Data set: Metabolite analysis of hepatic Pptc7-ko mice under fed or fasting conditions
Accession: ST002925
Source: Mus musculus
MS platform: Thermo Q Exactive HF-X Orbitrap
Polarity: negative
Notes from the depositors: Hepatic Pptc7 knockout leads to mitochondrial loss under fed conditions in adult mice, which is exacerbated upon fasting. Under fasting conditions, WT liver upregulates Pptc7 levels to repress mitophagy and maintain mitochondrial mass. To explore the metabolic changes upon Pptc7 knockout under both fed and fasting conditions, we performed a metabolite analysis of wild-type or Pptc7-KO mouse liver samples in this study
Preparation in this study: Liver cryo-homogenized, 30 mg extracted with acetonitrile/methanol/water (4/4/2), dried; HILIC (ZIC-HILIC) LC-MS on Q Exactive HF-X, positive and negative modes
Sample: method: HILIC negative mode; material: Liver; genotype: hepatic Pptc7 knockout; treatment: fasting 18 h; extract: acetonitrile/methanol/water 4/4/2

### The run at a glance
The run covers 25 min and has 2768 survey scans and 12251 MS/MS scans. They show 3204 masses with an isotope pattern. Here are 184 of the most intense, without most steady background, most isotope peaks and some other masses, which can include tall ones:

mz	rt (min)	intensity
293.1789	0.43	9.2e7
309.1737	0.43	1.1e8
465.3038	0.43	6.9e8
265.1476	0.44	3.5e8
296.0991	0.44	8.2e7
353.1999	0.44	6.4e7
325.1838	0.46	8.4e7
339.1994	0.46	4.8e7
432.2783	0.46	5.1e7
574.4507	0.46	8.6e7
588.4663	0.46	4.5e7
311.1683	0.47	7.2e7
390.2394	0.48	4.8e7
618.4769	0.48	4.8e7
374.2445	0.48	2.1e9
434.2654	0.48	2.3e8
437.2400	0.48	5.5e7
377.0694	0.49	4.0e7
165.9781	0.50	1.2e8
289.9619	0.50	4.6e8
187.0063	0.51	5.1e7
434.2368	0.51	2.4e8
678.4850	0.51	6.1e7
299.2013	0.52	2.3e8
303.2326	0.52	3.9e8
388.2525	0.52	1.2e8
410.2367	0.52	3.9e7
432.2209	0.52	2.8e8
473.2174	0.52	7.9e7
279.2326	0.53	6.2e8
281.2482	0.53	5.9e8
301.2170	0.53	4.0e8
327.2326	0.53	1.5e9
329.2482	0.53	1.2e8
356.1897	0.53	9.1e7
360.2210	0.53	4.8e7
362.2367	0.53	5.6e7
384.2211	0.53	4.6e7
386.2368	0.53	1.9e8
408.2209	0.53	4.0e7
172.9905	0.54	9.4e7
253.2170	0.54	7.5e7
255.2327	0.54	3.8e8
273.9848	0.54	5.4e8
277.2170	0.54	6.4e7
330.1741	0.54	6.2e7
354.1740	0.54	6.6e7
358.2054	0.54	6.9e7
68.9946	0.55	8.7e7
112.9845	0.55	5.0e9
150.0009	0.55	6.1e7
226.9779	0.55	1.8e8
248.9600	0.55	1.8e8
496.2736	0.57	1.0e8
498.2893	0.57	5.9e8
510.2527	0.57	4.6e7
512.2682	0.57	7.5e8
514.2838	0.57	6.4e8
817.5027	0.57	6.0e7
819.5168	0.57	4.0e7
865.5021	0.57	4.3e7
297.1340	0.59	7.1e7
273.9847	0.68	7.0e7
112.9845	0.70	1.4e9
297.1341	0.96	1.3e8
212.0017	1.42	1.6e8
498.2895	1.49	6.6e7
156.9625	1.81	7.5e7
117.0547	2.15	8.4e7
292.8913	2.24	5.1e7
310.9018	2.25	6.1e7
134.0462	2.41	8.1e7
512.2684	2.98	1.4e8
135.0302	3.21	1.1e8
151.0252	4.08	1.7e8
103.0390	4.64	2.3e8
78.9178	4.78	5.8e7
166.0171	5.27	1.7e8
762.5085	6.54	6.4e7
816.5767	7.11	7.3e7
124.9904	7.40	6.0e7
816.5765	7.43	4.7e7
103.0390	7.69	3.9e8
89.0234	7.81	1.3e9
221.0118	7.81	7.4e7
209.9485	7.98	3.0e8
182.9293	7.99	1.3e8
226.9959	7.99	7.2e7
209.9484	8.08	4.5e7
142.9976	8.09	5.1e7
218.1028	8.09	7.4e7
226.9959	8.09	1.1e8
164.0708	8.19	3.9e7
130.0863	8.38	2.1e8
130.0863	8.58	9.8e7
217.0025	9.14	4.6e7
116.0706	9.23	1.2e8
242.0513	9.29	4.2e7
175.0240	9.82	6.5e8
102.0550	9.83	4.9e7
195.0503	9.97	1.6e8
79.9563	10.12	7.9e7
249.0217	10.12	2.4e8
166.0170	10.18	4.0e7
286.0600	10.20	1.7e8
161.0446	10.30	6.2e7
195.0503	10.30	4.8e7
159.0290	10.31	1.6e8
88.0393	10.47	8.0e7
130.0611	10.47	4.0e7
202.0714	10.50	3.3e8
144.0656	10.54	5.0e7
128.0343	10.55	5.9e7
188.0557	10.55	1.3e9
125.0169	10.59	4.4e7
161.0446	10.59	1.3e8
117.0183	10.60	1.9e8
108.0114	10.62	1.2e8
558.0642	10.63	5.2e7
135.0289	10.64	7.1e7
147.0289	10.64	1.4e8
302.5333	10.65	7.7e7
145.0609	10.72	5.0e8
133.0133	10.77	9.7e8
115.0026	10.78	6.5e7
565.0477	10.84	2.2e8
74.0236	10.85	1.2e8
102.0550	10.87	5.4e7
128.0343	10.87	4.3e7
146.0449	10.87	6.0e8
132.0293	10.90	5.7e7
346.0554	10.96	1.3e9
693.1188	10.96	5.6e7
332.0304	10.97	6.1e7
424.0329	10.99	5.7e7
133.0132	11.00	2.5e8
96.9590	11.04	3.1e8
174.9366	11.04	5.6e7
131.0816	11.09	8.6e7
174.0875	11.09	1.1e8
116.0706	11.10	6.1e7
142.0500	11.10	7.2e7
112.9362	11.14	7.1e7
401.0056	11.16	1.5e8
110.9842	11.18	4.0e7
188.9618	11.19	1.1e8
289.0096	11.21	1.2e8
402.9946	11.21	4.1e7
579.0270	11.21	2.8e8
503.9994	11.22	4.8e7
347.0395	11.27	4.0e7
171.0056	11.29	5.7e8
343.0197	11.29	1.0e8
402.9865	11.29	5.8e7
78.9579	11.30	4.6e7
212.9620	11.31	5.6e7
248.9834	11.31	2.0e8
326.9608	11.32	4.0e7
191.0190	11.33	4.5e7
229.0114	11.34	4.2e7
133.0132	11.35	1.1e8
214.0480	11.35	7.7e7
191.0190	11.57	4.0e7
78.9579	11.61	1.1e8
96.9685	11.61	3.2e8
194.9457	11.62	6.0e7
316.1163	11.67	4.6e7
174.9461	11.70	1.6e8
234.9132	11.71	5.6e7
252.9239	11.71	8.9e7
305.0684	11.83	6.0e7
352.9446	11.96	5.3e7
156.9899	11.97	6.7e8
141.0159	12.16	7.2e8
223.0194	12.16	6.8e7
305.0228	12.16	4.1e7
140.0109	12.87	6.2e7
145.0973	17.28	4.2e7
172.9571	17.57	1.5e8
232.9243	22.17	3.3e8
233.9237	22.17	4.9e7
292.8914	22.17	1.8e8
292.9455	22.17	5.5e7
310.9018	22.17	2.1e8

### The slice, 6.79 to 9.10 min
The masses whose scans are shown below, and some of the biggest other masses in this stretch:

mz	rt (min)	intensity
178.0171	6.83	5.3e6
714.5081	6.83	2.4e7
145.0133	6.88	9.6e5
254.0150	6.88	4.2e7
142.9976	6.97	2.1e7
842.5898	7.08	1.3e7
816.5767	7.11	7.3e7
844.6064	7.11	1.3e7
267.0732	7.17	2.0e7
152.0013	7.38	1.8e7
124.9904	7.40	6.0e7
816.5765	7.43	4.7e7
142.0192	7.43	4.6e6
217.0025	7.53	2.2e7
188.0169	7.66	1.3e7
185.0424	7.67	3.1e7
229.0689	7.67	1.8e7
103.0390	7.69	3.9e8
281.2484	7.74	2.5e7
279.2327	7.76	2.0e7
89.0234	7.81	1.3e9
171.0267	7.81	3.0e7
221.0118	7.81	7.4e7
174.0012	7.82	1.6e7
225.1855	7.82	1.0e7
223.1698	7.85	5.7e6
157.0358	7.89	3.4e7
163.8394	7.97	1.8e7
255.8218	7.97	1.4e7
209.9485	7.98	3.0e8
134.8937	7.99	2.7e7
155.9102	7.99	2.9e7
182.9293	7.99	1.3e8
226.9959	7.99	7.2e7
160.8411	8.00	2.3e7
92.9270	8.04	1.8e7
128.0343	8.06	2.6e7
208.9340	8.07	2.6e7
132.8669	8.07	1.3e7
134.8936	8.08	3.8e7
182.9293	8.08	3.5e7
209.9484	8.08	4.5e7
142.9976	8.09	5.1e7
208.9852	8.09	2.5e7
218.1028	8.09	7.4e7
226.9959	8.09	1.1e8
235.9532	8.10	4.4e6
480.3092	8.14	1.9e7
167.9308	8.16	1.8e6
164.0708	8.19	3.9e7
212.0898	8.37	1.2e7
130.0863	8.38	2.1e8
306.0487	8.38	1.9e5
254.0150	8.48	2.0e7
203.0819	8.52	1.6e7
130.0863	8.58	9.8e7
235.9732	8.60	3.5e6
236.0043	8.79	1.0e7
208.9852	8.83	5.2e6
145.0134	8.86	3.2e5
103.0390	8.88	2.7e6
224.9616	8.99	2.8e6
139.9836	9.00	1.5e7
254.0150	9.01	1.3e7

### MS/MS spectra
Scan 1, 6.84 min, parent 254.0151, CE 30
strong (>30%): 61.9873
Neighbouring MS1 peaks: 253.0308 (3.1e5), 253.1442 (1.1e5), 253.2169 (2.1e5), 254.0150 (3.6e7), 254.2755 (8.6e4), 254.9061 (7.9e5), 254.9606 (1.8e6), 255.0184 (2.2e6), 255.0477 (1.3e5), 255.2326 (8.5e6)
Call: Tentative composition C6H8NO10-.

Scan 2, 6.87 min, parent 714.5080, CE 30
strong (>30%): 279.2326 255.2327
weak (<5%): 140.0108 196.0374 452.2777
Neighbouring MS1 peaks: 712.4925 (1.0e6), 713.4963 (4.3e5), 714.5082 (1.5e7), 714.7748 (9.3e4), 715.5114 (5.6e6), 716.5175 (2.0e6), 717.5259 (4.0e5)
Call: Lipid: PE 16:0_18:2 (C39H74NO8P, [M-H]-).

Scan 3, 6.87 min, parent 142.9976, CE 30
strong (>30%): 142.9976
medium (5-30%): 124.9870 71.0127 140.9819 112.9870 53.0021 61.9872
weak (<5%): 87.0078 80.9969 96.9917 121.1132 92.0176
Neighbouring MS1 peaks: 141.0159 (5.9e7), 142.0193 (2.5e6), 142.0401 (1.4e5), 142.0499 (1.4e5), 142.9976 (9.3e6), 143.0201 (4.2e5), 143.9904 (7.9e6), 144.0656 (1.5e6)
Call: Composition C5H3O5-; not identified further.
Annotated peaks: m/z 53.0021 C3HO- loss of C2H2O4 | m/z 71.0127 C3H3O2- loss of C2O3 | m/z 80.9969 C4HO2- loss of CH2O3 | m/z 87.0078 C3H3O3- loss of C2O2 | m/z 96.9917 C4HO3- loss of CH2O2 | m/z 112.9870 C4HO4- loss of CH2O | m/z 142.9976 precursor

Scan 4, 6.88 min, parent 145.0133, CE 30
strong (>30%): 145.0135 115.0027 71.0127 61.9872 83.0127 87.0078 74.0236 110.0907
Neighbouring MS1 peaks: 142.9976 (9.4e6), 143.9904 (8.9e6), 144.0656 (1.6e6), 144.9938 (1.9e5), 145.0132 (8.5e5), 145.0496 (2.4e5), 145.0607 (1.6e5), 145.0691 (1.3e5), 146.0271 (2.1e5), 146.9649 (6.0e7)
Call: Composition C5H5O5-; not identified further.
Annotated peaks: m/z 71.0127 C3H3O2- loss of C2H2O3 | m/z 83.0127 C4H3O2- loss of CH2O3 | m/z 87.0078 C3H3O3- loss of C2H2O2 | m/z 115.0027 C4H3O4- loss of CH2O | m/z 145.0135 precursor

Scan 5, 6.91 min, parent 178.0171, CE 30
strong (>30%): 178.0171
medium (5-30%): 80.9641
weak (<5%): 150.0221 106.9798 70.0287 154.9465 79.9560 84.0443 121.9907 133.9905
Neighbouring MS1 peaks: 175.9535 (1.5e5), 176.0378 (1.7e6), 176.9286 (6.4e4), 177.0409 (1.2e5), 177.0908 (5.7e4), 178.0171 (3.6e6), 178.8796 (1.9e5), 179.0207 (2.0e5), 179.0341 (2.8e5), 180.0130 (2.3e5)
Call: Ion C5H8NO4S-, likely [M-H]- of C5H9NO4S; structure open. Likely class: Organic sulfonic acids and derivatives.
Structure candidates for C5H9NO4S [M-H]-, most likely first: O=CC=CNCCS(=O)(=O)O (in silico) (0.16) | 2-(prop-2-enoylamino)ethanesulfonic acid, C=CC(=O)NCCS(=O)(=O)O (0.06) | C=CN(C=O)CCS(=O)(=O)O (in silico) (0.04) | other (0.74)
Annotated peaks: m/z 70.0287 C3H4NO- | m/z 80.9641 HO3S- loss of C5H7NO | m/z 84.0443 C4H6NO- loss of CH2O3S | m/z 106.9798 C2H3O3S- loss of C3H5NO | m/z 121.9907 C2H4NO3S- loss of C3H4O | m/z 133.9905 C3H4NO3S- loss of C2H4O | m/z 150.0221 C4H8NO3S- loss of CO | m/z 178.0171 precursor

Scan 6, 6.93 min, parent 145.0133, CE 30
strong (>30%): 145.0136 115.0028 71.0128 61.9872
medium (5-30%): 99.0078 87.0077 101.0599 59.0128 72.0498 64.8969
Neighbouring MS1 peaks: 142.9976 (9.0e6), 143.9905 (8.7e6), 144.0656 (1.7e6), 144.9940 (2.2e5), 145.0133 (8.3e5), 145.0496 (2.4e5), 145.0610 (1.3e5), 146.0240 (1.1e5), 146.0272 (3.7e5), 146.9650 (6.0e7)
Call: Composition C5H5O5-; not identified further.
Annotated peaks: m/z 59.0128 C2H3O2- loss of C3H2O3 | m/z 71.0128 C3H3O2- loss of C2H2O3 | m/z 87.0077 C3H3O3- loss of C2H2O2 | m/z 99.0078 C4H3O3- loss of CH2O2 | m/z 115.0028 C4H3O4- loss of CH2O | m/z 145.0136 precursor

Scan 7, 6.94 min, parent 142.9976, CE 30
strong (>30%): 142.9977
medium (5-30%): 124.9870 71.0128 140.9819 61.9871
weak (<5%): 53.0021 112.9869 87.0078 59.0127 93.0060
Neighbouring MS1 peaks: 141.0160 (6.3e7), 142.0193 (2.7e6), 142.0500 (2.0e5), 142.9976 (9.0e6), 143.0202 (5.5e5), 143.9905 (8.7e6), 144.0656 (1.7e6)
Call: Composition C5H3O5-; not identified further.
Annotated peaks: m/z 53.0021 C3HO- loss of C2H2O4 | m/z 59.0127 C2H3O2- loss of C3O3 | m/z 71.0128 C3H3O2- loss of C2O3 | m/z 87.0078 C3H3O3- loss of C2O2 | m/z 112.9869 C4HO4- loss of CH2O | m/z 142.9977 precursor

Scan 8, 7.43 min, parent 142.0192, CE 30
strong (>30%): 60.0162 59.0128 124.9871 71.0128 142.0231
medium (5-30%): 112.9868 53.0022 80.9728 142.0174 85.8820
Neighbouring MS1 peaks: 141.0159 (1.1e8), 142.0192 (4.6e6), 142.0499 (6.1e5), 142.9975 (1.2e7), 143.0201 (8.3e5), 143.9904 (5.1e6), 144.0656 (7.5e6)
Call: Unassigned.

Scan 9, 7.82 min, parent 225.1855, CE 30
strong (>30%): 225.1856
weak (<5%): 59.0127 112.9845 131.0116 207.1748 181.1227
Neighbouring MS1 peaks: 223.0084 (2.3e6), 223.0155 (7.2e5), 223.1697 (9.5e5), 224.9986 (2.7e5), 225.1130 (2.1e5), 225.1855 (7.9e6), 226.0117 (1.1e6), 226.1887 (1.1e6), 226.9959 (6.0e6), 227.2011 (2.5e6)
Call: Ion C14H25O2-, likely [M-H]- of C14H26O2; structure open.
Annotated peaks: m/z 59.0127 C2H3O2- | m/z 181.1227 C11H17O2- loss of C3H8 | m/z 207.1748 C14H23O- loss of H2O | m/z 225.1856 precursor

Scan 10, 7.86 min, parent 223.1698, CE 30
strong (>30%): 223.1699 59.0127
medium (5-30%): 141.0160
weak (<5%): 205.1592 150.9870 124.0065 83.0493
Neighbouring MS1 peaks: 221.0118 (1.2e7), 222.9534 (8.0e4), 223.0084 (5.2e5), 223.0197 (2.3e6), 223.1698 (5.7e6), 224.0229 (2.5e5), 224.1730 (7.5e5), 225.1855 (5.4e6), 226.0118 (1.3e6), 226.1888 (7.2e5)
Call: Tentatively the lipid FA 14:2 (C14H24O2, [M-H]-).
Annotated peaks: m/z 59.0127 C2H3O2- | m/z 205.1592 C14H21O- loss of H2O | m/z 223.1699 precursor

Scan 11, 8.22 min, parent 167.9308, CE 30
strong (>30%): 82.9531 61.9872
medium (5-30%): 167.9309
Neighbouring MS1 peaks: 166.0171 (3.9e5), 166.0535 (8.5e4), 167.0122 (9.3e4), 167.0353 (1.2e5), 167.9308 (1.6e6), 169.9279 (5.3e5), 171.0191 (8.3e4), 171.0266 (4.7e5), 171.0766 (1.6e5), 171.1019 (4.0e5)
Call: Likely inorganic or metal-containing ion.

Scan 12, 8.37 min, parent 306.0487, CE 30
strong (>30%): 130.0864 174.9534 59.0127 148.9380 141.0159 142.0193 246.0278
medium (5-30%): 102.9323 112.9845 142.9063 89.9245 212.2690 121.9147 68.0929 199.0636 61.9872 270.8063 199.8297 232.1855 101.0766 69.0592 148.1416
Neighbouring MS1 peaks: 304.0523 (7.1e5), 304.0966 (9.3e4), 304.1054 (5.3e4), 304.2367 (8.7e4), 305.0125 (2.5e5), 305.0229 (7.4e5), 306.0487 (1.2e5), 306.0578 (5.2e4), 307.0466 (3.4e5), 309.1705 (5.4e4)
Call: No confident match or formula.

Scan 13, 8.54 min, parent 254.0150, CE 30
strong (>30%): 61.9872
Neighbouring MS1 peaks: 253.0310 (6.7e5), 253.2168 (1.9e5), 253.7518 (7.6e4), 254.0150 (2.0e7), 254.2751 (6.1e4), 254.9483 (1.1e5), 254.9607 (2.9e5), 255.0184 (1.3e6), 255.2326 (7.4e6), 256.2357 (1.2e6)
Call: Tentative composition C6H8NO10-.

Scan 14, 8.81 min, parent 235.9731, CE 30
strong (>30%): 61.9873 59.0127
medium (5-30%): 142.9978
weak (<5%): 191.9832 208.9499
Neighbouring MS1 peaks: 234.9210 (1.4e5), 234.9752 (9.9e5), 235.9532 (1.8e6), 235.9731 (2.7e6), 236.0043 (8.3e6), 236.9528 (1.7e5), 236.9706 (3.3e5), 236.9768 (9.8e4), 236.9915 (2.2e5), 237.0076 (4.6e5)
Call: Reads as salt cluster ion (C4H8NO6PK-). The spectrum may be mixed.

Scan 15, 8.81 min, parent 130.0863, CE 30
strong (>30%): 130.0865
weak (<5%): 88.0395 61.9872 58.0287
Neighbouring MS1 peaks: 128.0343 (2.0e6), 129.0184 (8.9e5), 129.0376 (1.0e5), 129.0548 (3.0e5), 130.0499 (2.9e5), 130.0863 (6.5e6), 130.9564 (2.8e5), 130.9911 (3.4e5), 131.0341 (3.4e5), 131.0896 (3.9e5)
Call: Tentative composition C6H12NO2-.
Annotated peaks: m/z 58.0287 C2H4NO- loss of C4H8O | m/z 88.0395 C3H6NO2- loss of C3H6 | m/z 130.0865 precursor

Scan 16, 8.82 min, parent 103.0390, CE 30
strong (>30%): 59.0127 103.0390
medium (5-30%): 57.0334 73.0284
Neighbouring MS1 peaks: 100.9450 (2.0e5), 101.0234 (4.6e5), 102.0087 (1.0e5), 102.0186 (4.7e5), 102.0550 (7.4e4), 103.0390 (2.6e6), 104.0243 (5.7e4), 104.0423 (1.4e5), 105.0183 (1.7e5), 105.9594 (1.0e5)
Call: Losses from the precursor: CH2O2 to 57.0334.

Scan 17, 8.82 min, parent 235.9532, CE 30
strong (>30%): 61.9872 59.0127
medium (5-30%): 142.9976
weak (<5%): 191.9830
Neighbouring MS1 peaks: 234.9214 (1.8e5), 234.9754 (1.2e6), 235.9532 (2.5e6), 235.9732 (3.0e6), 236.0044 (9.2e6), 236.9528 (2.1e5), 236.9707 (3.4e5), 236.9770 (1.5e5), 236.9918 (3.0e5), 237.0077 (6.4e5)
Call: Likely inorganic or metal-containing ion. The spectrum may be mixed.

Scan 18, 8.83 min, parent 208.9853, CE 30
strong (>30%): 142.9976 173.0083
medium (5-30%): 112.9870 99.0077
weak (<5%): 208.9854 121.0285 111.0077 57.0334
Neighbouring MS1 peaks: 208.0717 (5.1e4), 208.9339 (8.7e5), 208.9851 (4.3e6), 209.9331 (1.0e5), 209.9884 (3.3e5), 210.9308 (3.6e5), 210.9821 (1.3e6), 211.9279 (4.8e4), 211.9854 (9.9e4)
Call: [M+Cl]- of C6H6O6, probably Dehydroascorbic acid, O=C1OC(C(O)CO)C(=O)C1=O.
Structure candidates for C6H6O6 [M+Cl]-, most likely first: Dehydroascorbic acid, O=C1OC(C(O)CO)C(=O)C1=O (0.80) | other (0.20)
Annotated peaks: m/z 99.0077 C4H3O3- | m/z 112.9870 C4HO4- (piece *C1OC(=O)C(=O)C1=O) | m/z 142.9976 C5H3O5- (piece *C(O)C1OC(=O)C(=O)C1=O) | m/z 173.0083 C6H5O6- loss of HCl | m/z 208.9854 precursor

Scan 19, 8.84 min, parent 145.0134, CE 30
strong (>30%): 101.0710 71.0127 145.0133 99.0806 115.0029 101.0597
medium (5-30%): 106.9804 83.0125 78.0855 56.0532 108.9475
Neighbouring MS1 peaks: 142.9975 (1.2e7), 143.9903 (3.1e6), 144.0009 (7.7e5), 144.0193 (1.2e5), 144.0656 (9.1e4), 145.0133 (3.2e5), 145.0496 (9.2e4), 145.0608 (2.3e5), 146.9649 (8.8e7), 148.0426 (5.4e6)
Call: Tentative composition C5H5O5-. The spectrum may be mixed.

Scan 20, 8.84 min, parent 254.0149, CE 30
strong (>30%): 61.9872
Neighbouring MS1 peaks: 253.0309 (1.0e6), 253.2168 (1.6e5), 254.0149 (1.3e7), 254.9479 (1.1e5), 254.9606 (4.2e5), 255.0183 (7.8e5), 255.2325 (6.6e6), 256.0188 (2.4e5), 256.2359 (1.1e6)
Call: Tentative composition C6H8NO10-.

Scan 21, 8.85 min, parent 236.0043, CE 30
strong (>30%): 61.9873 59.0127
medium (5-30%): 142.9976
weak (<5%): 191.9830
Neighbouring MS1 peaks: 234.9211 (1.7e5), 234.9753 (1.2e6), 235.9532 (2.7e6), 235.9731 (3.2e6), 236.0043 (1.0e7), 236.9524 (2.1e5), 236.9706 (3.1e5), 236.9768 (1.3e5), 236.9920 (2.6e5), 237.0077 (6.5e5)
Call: Tentative formulas, best first: C6H6NO9- 0.89. If C6H6NO9-: assigned product ions: 142.9976 C5H3O5-, 59.0127 C2H3O2-.

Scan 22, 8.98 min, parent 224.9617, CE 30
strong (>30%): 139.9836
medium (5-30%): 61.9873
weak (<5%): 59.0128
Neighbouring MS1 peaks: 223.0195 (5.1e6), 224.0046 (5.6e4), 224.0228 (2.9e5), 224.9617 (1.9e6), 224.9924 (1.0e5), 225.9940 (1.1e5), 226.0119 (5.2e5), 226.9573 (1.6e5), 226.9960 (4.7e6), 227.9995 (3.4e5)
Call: Likely inorganic or metal-containing ion.

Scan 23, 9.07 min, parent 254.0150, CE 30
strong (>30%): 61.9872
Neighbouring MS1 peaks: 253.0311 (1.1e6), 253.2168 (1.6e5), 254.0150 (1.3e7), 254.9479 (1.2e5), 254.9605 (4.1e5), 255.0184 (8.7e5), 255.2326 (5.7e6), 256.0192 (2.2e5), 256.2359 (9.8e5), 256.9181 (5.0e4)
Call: Tentative composition C6H8NO10-.

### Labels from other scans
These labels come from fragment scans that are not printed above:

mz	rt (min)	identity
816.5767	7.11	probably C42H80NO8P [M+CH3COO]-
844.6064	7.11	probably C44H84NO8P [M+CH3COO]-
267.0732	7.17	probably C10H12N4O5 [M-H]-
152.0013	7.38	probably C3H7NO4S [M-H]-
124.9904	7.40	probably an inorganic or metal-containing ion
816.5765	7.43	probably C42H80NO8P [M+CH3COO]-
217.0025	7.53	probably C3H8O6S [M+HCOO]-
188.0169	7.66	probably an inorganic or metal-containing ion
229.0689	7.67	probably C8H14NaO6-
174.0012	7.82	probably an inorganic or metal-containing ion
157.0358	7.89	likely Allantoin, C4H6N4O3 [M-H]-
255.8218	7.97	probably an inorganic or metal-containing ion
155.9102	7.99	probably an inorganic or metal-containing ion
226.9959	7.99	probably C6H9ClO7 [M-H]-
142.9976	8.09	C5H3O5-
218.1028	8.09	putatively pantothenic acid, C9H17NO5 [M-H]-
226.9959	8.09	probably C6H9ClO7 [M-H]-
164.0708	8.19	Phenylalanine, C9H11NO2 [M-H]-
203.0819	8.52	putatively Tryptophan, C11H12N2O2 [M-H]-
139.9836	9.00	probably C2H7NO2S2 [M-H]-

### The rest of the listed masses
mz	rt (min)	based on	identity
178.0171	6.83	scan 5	probably C5H9NO4S [M-H]-
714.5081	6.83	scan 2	PE 16:0_18:2, C39H74NO8P [M-H]-
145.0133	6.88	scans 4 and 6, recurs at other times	C5H5O5- (perhaps background, or a peak's tail)
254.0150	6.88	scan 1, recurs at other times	tentatively C6H8NO10- (perhaps background, or a peak's tail)
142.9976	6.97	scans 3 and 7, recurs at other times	C5H3O5- (perhaps background, or a peak's tail)
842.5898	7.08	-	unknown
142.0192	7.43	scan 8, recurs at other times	unknown (perhaps background, or a peak's tail)
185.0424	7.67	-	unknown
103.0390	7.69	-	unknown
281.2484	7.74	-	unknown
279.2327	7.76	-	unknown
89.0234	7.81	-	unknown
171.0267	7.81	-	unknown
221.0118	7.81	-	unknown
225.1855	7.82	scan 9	probably C14H26O2 [M-H]-
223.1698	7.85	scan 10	tentatively FA 14:2, C14H24O2 [M-H]-
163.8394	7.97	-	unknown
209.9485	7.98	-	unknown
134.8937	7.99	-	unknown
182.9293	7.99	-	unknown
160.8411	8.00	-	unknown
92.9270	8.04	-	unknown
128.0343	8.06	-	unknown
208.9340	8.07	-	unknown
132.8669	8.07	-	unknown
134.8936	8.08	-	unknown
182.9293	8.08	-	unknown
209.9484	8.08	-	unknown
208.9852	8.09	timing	probably [M-H-H2O]- of the molecule that gives 226.9959 (C6H9ClO7)
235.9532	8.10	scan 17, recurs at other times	probably an inorganic or metal-containing ion (perhaps background, or a peak's tail)
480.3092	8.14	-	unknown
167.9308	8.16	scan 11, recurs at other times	probably an inorganic or metal-containing ion (perhaps background, or a peak's tail)
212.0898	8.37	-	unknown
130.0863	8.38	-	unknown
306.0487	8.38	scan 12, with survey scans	probably an isotope peak of 304.0522
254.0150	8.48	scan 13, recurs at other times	tentatively C6H8NO10- (perhaps background, or a peak's tail)
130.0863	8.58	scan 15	tentatively C6H12NO2-
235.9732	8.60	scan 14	probably a salt cluster ion
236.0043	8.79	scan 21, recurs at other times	unknown (perhaps background, or a peak's tail)
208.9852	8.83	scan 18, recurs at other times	likely Dehydroascorbic acid, C6H6O6 [M+Cl]- (perhaps background, or a peak's tail)
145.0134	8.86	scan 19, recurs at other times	tentatively C5H5O5- (the spectrum may be mixed) (perhaps background, or a peak's tail)
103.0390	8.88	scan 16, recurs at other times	unknown (perhaps background, or a peak's tail)
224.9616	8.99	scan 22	probably an inorganic or metal-containing ion
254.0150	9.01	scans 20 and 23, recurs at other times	tentatively C6H8NO10- (perhaps background, or a peak's tail)

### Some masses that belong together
- At 8.09 min, 2 masses probably come from one molecule, C6H9ClO7: 226.9959 [M-H]- and 208.9852 [M-H-H2O]-.